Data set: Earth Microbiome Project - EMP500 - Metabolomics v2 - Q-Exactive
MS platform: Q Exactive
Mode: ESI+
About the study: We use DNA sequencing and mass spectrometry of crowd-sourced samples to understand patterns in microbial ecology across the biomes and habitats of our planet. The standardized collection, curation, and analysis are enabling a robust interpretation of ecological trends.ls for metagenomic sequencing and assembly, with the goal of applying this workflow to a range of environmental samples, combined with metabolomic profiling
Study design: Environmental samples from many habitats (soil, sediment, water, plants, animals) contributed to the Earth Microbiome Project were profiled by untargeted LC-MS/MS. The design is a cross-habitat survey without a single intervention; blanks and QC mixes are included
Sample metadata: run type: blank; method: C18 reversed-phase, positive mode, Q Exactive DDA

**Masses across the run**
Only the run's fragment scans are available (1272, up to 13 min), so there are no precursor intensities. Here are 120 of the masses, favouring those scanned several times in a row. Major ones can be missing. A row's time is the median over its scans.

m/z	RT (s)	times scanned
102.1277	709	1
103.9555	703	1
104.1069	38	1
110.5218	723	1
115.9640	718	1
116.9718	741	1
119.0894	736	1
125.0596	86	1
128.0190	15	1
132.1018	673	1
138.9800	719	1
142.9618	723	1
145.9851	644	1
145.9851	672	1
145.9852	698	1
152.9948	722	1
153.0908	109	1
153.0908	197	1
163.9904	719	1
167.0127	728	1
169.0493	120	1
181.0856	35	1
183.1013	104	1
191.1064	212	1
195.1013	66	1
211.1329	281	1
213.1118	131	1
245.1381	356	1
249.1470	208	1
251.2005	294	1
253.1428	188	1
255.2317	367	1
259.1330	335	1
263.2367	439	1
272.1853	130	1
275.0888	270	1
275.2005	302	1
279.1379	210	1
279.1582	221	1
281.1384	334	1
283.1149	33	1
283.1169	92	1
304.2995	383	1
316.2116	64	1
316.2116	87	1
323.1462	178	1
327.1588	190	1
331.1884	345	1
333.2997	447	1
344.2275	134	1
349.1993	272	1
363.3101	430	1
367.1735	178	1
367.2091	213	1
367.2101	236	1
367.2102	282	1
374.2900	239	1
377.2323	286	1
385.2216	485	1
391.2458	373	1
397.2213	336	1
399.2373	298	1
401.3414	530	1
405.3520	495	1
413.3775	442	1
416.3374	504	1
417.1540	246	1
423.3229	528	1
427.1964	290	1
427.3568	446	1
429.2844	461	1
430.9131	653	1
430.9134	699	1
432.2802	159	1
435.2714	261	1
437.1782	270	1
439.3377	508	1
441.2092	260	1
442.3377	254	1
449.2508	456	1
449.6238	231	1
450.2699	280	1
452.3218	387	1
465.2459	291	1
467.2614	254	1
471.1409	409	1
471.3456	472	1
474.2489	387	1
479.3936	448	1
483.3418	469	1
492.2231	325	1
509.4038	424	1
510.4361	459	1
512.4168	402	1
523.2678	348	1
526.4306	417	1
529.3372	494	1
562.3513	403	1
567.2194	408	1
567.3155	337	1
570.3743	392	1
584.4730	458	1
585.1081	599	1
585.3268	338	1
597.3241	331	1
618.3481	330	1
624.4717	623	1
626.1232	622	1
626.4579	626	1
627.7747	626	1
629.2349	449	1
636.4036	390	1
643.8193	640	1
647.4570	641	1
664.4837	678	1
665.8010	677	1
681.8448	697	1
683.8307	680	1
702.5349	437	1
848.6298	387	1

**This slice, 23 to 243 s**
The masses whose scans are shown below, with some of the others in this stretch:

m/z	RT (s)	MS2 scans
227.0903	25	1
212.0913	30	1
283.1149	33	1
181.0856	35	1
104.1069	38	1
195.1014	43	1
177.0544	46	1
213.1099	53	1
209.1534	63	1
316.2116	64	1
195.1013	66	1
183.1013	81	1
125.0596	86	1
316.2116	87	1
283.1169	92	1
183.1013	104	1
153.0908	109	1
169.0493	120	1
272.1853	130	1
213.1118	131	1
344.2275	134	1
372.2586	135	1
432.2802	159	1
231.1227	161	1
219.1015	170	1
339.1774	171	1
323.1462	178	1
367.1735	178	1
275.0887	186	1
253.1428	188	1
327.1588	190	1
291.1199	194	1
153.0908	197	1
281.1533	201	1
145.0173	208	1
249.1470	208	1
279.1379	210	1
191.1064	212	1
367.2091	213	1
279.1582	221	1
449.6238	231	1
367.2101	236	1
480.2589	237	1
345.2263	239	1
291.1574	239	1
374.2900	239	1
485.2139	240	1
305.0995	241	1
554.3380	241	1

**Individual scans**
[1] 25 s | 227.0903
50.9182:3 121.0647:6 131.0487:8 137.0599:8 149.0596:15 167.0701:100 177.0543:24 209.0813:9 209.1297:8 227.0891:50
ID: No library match. No confident formula. Losses from the precursor: C2H4O2 to 167.0701. By mass alone: 137.0599 C8H9O2+, 121.0647 C8H9O+.

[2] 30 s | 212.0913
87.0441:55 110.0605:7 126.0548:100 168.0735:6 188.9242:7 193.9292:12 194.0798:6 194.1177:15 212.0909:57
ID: C10H14NO4+; most likely C10H13NO4 as [M+H]+. No structure assigned. Confidence 0.89.
Annotated peaks: 212.0909 = precursor | 126.0548 = C6H8NO2+ (C4H6O2 lost) | 110.0605 = C6H8NO+ (C4H6O3 lost) | 87.0441 = C4H7O2+ (C6H7NO2 lost)
Ranked candidates for C10H13NO4 [M+H]+: 4-(3-hydroxy-2-methyl-4-oxo-1-pyridinyl)butanoic acid, Cc1c(O)c(=O)ccn1CCCC(=O)O (0.12) | 4-[5-hydroxy-2-(hydroxymethyl)pyridin-1-ium-1-yl]butanoate, O=C([O-])CCC[n+]1cc(O)ccc1CO (0.04) | not listed (0.84)

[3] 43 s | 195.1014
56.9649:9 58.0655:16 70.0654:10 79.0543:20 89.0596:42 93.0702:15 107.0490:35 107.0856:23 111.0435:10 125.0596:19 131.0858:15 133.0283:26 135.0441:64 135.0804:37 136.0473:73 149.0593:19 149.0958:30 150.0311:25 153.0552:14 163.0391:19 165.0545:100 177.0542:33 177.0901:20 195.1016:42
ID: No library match. No confident formula. Losses from the precursor: H2O to 177.0901, CH2O2 to 149.0958, C2H6O to 149.0593, C2H4O2 to 135.0804. By mass alone: 149.0958 C10H13O+, 135.0804 C9H11O+, 131.0858 C10H11+, 125.0596 C7H9O2+, 107.0856 C8H11+, 107.0490 C7H7O+, 93.0702 C7H9+, 89.0596 C4H9O2+, 79.0543 C6H7+, 70.0654 C4H8N+, 58.0655 C3H8N+.

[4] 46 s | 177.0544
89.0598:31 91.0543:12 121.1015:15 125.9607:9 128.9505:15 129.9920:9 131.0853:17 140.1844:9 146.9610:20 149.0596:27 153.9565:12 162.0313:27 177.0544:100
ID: Ion formula C10H9O3+; adduct and structure open.

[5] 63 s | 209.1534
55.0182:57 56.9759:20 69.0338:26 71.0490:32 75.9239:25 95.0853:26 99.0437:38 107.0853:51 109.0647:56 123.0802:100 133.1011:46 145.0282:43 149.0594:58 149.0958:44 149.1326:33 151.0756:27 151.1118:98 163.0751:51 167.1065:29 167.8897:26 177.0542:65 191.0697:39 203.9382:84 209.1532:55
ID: C13H21O2+; most likely C13H20O2 as [M+H]+. No structure assigned. Confidence 0.86.
Annotated peaks: 209.1532 = precursor | 167.1065 = C10H15O2+ (C3H6 lost) | 151.1118 = C10H15O+ (C3H6O lost) | 151.0756 = C9H11O2+ (C4H10 lost) | 149.1326 = C11H17+ (C2H4O2 lost) | 149.0958 = C10H13O+ (C3H8O lost) | 133.1011 = C10H13+ (C3H8O2 lost) | 123.0802 = C8H11O+ (C5H10O lost) | 109.0647 = C7H9O+ (C6H12O lost) | 107.0853 = C8H11+ (C5H10O2 lost) | 99.0437 = C5H7O2+ (C8H14 lost) | 95.0853 = C7H11+ (C6H10O2 lost) | 71.0490 = C4H7O+ (C9H14O lost) | 69.0338 = C4H5O+ (C9H16O lost) | 55.0182 = C3H3O+ (C10H18O lost)
Ranked candidates for C13H20O2 [M+H]+: CC(=O)C=CC12OC1(C)CCCC2(C)C (0.36) | hydroxy-beta-ionone, CC(=O)C=CC1=C(C)CC(O)CC1(C)C (0.04) | not listed (0.60)

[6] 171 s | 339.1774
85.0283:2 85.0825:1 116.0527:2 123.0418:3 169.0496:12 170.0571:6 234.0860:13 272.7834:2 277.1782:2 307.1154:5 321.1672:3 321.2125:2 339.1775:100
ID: Best ion formula, uncertain: C16H28NaO6+. Confidence 0.80.
Annotated peaks: 339.1775 = precursor | 321.1672 = C16H26NaO5+ (H2O lost) | 277.1782 = C15H26NaO3+ (CH2O3 lost) | 170.0571 = C8H10O4+• | 169.0496 = C8H9O4+ | 123.0418 = C5H8NaO2+ | 85.0283 = C4H5O2+

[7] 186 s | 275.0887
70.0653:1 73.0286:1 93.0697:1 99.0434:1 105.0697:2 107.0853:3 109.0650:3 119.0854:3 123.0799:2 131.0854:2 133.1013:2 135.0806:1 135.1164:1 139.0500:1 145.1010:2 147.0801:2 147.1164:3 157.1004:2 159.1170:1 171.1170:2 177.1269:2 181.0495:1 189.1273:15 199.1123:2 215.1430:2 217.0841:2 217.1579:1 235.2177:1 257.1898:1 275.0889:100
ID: Best ion formula, uncertain: C13H16NaO5+. Confidence 0.59.
Annotated peaks: 275.0889 = precursor | 217.0841 = C11H14NaO3+ (C2H2O2 lost) | 181.0495 = C9H9O4+ (C4H7NaO lost) | 157.1004 = C12H13+ (CH3NaO5 lost) | 147.1164 = C11H15+ (C2HNaO5 lost) | 147.0801 = C10H11O+ (C3H5NaO4 lost) | 145.1010 = C11H13+ (C2H3NaO5 lost) | 135.1164 = C10H15+ (C3HNaO5 lost) | 135.0806 = C9H11O+ (C4H5NaO4 lost) | 133.1013 = C10H13+ (C3H3NaO5 lost) | 131.0854 = C10H11+ (C3H5NaO5 lost) | 123.0799 = C8H11O+ (C5H5NaO4 lost) | 119.0854 = C9H11+ (C4H5NaO5 lost) | 109.0650 = C7H9O+ (C6H7NaO4 lost) | 107.0853 = C8H11+ (C5H5NaO5 lost) | 105.0697 = C8H9+ (C5H7NaO5 lost) | 99.0434 = C5H7O2+ (C8H9NaO3 lost) | 93.0697 = C7H9+ (C6H7NaO5 lost) | 73.0286 = C3H5O2+

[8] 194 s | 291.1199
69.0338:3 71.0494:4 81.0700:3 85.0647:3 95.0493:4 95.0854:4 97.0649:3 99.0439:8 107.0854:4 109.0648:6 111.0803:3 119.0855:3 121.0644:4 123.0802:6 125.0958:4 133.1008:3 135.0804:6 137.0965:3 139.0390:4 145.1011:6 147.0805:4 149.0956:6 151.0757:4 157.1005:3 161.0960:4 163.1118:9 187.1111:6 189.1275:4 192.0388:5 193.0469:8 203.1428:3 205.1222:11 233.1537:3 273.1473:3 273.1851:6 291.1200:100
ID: C14H20NaO5+; most likely C14H20O5 as [M+Na]+. No structure assigned. Confidence 0.85.
Annotated peaks: 291.1200 = precursor | 205.1222 = C13H17O2+ (CH3NaO3 lost) | 193.0469 = C8H10NaO4+ (C6H10O lost) | 192.0388 = C8H9NaO4+• | 189.1275 = C13H17O+ (CH3NaO4 lost) | 187.1111 = C13H15O+ | 163.1118 = C11H15O+ (C3H5NaO4 lost) | 161.0960 = C11H13O+ (C3H7NaO4 lost) | 157.1005 = C12H13+ | 151.0757 = C9H11O2+ (C5H9NaO3 lost) | 149.0956 = C10H13O+ (C4H7NaO4 lost) | 147.0805 = C10H11O+ (C4H9NaO4 lost) | 145.1011 = C11H13+ (C3H7NaO5 lost) | 139.0390 = C7H7O3+ (C7H13NaO2 lost) | 137.0965 = C9H13O+ (C5H7NaO4 lost) | 135.0804 = C9H11O+ (C5H9NaO4 lost) | 133.1008 = C10H13+ (C4H7NaO5 lost) | 125.0958 = C8H13O+ (C6H7NaO4 lost) | 123.0802 = C8H11O+ (C6H9NaO4 lost) | 121.0644 = C8H9O+ (C6H11NaO4 lost) | 119.0855 = C9H11+ (C5H9NaO5 lost) | 111.0803 = C7H11O+ (C7H9NaO4 lost) | 109.0648 = C7H9O+ (C7H11NaO4 lost) | 107.0854 = C8H11+ (C6H9NaO5 lost) | 99.0439 = C5H7O2+ (C9H13NaO3 lost) | 97.0649 = C6H9O+ (C8H11NaO4 lost) | 95.0854 = C7H11+ (C7H9NaO5 lost) | 95.0493 = C6H7O+ (C8H13NaO4 lost) | 85.0647 = C5H9O+ | 81.0700 = C6H9+ | 71.0494 = C4H7O+ | 69.0338 = C4H5O+

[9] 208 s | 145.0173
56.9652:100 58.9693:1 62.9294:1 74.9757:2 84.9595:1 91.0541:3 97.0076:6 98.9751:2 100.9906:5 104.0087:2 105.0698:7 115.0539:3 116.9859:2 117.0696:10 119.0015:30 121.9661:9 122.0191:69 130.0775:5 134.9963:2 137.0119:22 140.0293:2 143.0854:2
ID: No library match. No confident formula.

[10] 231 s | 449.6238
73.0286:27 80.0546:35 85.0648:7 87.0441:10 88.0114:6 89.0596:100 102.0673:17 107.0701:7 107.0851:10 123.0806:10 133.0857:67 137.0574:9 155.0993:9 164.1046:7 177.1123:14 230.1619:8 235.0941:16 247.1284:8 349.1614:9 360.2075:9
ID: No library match. No confident formula. By mass alone: 133.0857 C6H13O3+, 123.0806 C8H11O+, 107.0851 C8H11+, 107.0701 C4H11O3+, 89.0596 C4H9O2+, 87.0441 C4H7O2+, 85.0648 C5H9O+, 73.0286 C3H5O2+.

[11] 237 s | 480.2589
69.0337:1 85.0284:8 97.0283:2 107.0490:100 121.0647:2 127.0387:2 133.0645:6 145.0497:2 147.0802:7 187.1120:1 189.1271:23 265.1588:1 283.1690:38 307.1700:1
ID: 2-[1,7-bis(4-hydroxyphenyl)heptan-3-yloxy]-6-(hydroxymethyl)oxane-3,4,5-triol, C25H34O8, [M+NH4]+, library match (level 2). SMILES O(C(CCCCc1ccc(O)cc1)CCc1ccc(O)cc1)C1OC(CO)C(O)C(O)C1O No standard was run, so an isomer is possible.
Annotated peaks: 283.1690 = C19H23O2+ (C6H15NO6 lost) | 189.1271 = C13H17O+ | 147.0802 = C10H11O+ | 133.0645 = C9H9O+ | 107.0490 = C7H7O+ | 85.0284 = C4H5O2+

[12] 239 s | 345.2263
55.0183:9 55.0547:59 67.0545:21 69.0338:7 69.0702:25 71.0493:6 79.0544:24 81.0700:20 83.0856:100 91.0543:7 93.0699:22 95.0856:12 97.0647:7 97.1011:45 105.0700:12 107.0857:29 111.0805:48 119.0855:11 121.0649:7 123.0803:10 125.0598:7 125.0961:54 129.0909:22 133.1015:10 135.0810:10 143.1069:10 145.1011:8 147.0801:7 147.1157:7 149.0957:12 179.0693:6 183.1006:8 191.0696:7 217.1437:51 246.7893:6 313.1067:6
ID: Best ion formula, uncertain: C18H33O6+.
Annotated peaks: 217.1437 = C11H21O4+ (C7H12O2 lost) | 183.1006 = C10H15O3+ (C8H18O3 lost) | 179.0693 = C10H11O3+ | 149.0957 = C10H13O+ | 147.0801 = C10H11O+ | 145.1011 = C11H13+ | 143.1069 = C8H15O2+ | 135.0810 = C9H11O+ | 133.1015 = C10H13+ | 129.0909 = C7H13O2+ | 125.0961 = C8H13O+ | 125.0598 = C7H9O2+ | 123.0803 = C8H11O+ | 121.0649 = C8H9O+ | 119.0855 = C9H11+ | 111.0805 = C7H11O+ | 107.0857 = C8H11+ | 105.0700 = C8H9+ | 97.1011 = C7H13+ | 97.0647 = C6H9O+ | 95.0856 = C7H11+ | 93.0699 = C7H9+ | 91.0543 = C7H7+ | 83.0856 = C6H11+ | 81.0700 = C6H9+ | 79.0544 = C6H7+ | 71.0493 = C4H7O+ | 69.0702 = C5H9+ | 69.0338 = C4H5O+ | 67.0545 = C5H7+ | 55.0547 = C4H7+ | 55.0183 = C3H3O+

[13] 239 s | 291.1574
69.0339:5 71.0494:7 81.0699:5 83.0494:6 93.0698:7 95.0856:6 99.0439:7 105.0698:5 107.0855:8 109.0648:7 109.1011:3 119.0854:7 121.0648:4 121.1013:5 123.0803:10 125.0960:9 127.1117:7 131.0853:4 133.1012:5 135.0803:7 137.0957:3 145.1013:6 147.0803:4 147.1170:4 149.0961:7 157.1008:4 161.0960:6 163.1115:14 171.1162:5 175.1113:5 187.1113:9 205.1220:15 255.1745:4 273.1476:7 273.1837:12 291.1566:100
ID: Best ion formula, uncertain: C15H24NaO4+. Confidence 0.54.
Annotated peaks: 291.1566 = precursor | 205.1220 = C13H17O2+ | 187.1113 = C13H15O+ | 175.1113 = C12H15O+ | 171.1162 = C13H15+ | 163.1115 = C11H15O+ (C4H9NaO3 lost) | 161.0960 = C11H13O+ | 157.1008 = C12H13+ | 149.0961 = C10H13O+ (C5H11NaO3 lost) | 147.1170 = C11H15+ (C4H9NaO4 lost) | 147.0803 = C10H11O+ | 145.1013 = C11H13+ | 137.0957 = C9H13O+ (C6H11NaO3 lost) | 135.0803 = C9H11O+ (C6H13NaO3 lost) | 133.1012 = C10H13+ (C5H11NaO4 lost) | 131.0853 = C10H11+ | 127.1117 = C8H15O+ (C7H9NaO3 lost) | 125.0960 = C8H13O+ (C7H11NaO3 lost) | 123.0803 = C8H11O+ (C7H13NaO3 lost) | 121.1013 = C9H13+ (C6H11NaO4 lost) | 121.0648 = C8H9O+ (C7H15NaO3 lost) | 119.0854 = C9H11+ (C6H13NaO4 lost) | 109.1011 = C8H13+ (C7H11NaO4 lost) | 109.0648 = C7H9O+ (C8H15NaO3 lost) | 107.0855 = C8H11+ (C7H13NaO4 lost) | 105.0698 = C8H9+ (C7H15NaO4 lost) | 99.0439 = C5H7O2+ (C10H17NaO2 lost) | 95.0856 = C7H11+ (C8H13NaO4 lost) | 93.0698 = C7H9+ (C8H15NaO4 lost) | 83.0494 = C5H7O+ | 81.0699 = C6H9+ | 71.0494 = C4H7O+ | 69.0339 = C4H5O+

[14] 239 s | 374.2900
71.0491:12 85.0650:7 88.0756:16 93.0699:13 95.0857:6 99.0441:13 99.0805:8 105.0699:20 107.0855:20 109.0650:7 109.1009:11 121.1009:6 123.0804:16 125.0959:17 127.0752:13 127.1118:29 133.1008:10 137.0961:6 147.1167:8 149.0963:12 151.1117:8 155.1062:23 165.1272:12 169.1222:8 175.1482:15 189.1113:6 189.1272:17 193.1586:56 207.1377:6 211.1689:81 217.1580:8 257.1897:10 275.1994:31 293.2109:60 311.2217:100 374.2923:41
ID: Best ion formula, uncertain: C20H40NO5+. A better scan would help confirm this. Confidence 0.76.
Annotated peaks: 374.2923 = precursor | 311.2217 = C18H31O4+ | 293.2109 = C18H29O3+ | 275.1994 = C18H27O2+ | 257.1897 = C18H25O+ | 211.1689 = C13H23O2+ (C7H17NO3 lost) | 193.1586 = C13H21O+ | 189.1272 = C13H17O+ | 189.1113 = C9H17O4+ (C11H23NO lost) | 175.1482 = C13H19+ | 169.1222 = C10H17O2+ | 165.1272 = C11H17O+ | 155.1062 = C9H15O2+ | 151.1117 = C10H15O+ | 149.0963 = C10H13O+ | 147.1167 = C11H15+ | 137.0961 = C9H13O+ | 133.1008 = C10H13+ | 127.1118 = C8H15O+ | 127.0752 = C7H11O2+ | 125.0959 = C8H13O+ | 123.0804 = C8H11O+ | 121.1009 = C9H13+ | 109.1009 = C8H13+ | 109.0650 = C7H9O+ | 107.0855 = C8H11+ | 105.0699 = C8H9+ | 99.0805 = C6H11O+ | 99.0441 = C5H7O2+ | 95.0857 = C7H11+ | 93.0699 = C7H9+ | 88.0756 = C4H10NO+ | 85.0650 = C5H9O+ | 71.0491 = C4H7O+

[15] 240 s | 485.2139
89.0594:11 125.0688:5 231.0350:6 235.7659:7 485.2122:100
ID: Appears at about the same time as scan 11, and together they fit one molecule, C25H34O8, as [M+NH4]+ there and [M+Na]+ here. That would make the ion C25H34NaO8+.

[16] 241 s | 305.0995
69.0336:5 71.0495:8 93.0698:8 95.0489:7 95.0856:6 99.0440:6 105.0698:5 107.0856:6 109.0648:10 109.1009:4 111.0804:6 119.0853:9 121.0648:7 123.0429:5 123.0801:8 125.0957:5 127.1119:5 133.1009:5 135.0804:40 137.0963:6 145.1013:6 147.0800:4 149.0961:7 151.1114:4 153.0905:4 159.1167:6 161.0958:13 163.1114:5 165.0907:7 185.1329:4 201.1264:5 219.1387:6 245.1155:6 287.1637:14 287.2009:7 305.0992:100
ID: Best ion formula, uncertain: C14H18NaO6+. This ion alone may not settle the call. Confidence 0.82.
Annotated peaks: 305.0992 = precursor | 165.0907 = C10H13O2+ (C4H5NaO4 lost) | 163.1114 = C11H15O+ (C3H3NaO5 lost) | 161.0958 = C11H13O+ (C3H5NaO5 lost) | 159.1167 = C12H15+ (C2H3NaO6 lost) | 153.0905 = C9H13O2+ (C5H5NaO4 lost) | 151.1114 = C10H15O+ (C4H3NaO5 lost) | 149.0961 = C10H13O+ (C4H5NaO5 lost) | 147.0800 = C10H11O+ (C4H7NaO5 lost) | 145.1013 = C11H13+ (C3H5NaO6 lost) | 137.0963 = C9H13O+ (C5H5NaO5 lost) | 135.0804 = C9H11O+ (C5H7NaO5 lost) | 133.1009 = C10H13+ (C4H5NaO6 lost) | 127.1119 = C8H15O+ (C6H3NaO5 lost) | 125.0957 = C8H13O+ (C6H5NaO5 lost) | 123.0801 = C8H11O+ (C6H7NaO5 lost) | 121.0648 = C8H9O+ (C6H9NaO5 lost) | 119.0853 = C9H11+ (C5H7NaO6 lost) | 111.0804 = C7H11O+ (C7H7NaO5 lost) | 109.1009 = C8H13+ (C6H5NaO6 lost) | 109.0648 = C7H9O+ (C7H9NaO5 lost) | 107.0856 = C8H11+ (C6H7NaO6 lost) | 105.0698 = C8H9+ | 99.0440 = C5H7O2+ | 95.0856 = C7H11+ | 95.0489 = C6H7O+ | 93.0698 = C7H9+ | 71.0495 = C4H7O+ | 69.0336 = C4H5O+

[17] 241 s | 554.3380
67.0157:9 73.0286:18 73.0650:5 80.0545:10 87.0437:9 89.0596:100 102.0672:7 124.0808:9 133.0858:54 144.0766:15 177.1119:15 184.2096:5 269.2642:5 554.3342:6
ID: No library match. No confident formula. By mass alone: 144.0766 C5H10N3O2+, 133.0858 C6H13O3+, 89.0596 C4H9O2+, 87.0437 C4H7O2+, 73.0650 C4H9O+, 73.0286 C3H5O2+.

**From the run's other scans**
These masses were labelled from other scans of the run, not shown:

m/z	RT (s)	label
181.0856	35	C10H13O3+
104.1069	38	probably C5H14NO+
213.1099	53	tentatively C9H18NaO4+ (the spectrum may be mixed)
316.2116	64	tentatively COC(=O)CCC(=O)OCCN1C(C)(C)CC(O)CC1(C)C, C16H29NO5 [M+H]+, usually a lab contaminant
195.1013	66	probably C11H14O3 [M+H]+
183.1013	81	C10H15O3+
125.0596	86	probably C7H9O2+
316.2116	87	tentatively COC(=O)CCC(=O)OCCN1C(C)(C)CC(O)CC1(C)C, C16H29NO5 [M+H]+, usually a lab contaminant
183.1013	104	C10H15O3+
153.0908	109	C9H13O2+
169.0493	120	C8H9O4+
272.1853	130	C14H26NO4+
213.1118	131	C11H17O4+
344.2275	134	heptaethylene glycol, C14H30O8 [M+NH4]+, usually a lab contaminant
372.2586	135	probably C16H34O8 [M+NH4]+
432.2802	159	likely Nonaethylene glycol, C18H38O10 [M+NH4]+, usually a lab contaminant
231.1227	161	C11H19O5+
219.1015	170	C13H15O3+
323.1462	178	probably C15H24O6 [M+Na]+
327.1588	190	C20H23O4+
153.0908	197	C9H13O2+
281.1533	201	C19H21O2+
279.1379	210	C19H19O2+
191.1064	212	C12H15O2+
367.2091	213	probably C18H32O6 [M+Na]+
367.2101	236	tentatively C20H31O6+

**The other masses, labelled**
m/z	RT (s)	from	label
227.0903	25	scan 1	unassigned
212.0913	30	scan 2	probably C10H13NO4 [M+H]+
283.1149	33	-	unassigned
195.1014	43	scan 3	unassigned
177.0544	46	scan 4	probably C10H9O3+
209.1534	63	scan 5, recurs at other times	probably C13H20O2 [M+H]+ (perhaps background, or a peak's tail)
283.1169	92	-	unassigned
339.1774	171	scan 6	tentatively C16H28NaO6+
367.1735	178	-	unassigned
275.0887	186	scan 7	tentatively C13H16NaO5+
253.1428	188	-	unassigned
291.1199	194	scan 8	probably C14H20O5 [M+Na]+
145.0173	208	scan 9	unassigned
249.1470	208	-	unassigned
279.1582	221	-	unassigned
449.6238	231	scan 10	unassigned
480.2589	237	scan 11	putatively 2-[1,7-bis(4-hydroxyphenyl)heptan-3-yloxy]-6-(hydroxymethyl)oxane-3,4,5-triol or an isomer, C25H34O8 [M+NH4]+
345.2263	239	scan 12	tentatively C18H33O6+
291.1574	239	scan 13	tentatively C15H24NaO4+
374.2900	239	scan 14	tentatively C20H40NO5+
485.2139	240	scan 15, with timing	probably [M+Na]+ of the molecule that gives 480.2589 (C25H34O8)
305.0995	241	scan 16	tentatively C14H18NaO6+
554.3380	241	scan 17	unassigned

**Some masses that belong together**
- At 237 s, 2 masses probably come from one molecule, putatively 2-[1,7-bis(4-hydroxyphenyl)heptan-3-yloxy]-6-(hydroxymethyl)oxane-3,4,5-triol or an isomer (C25H34O8): 480.2589 [M+NH4]+ and 485.2139 [M+Na]+.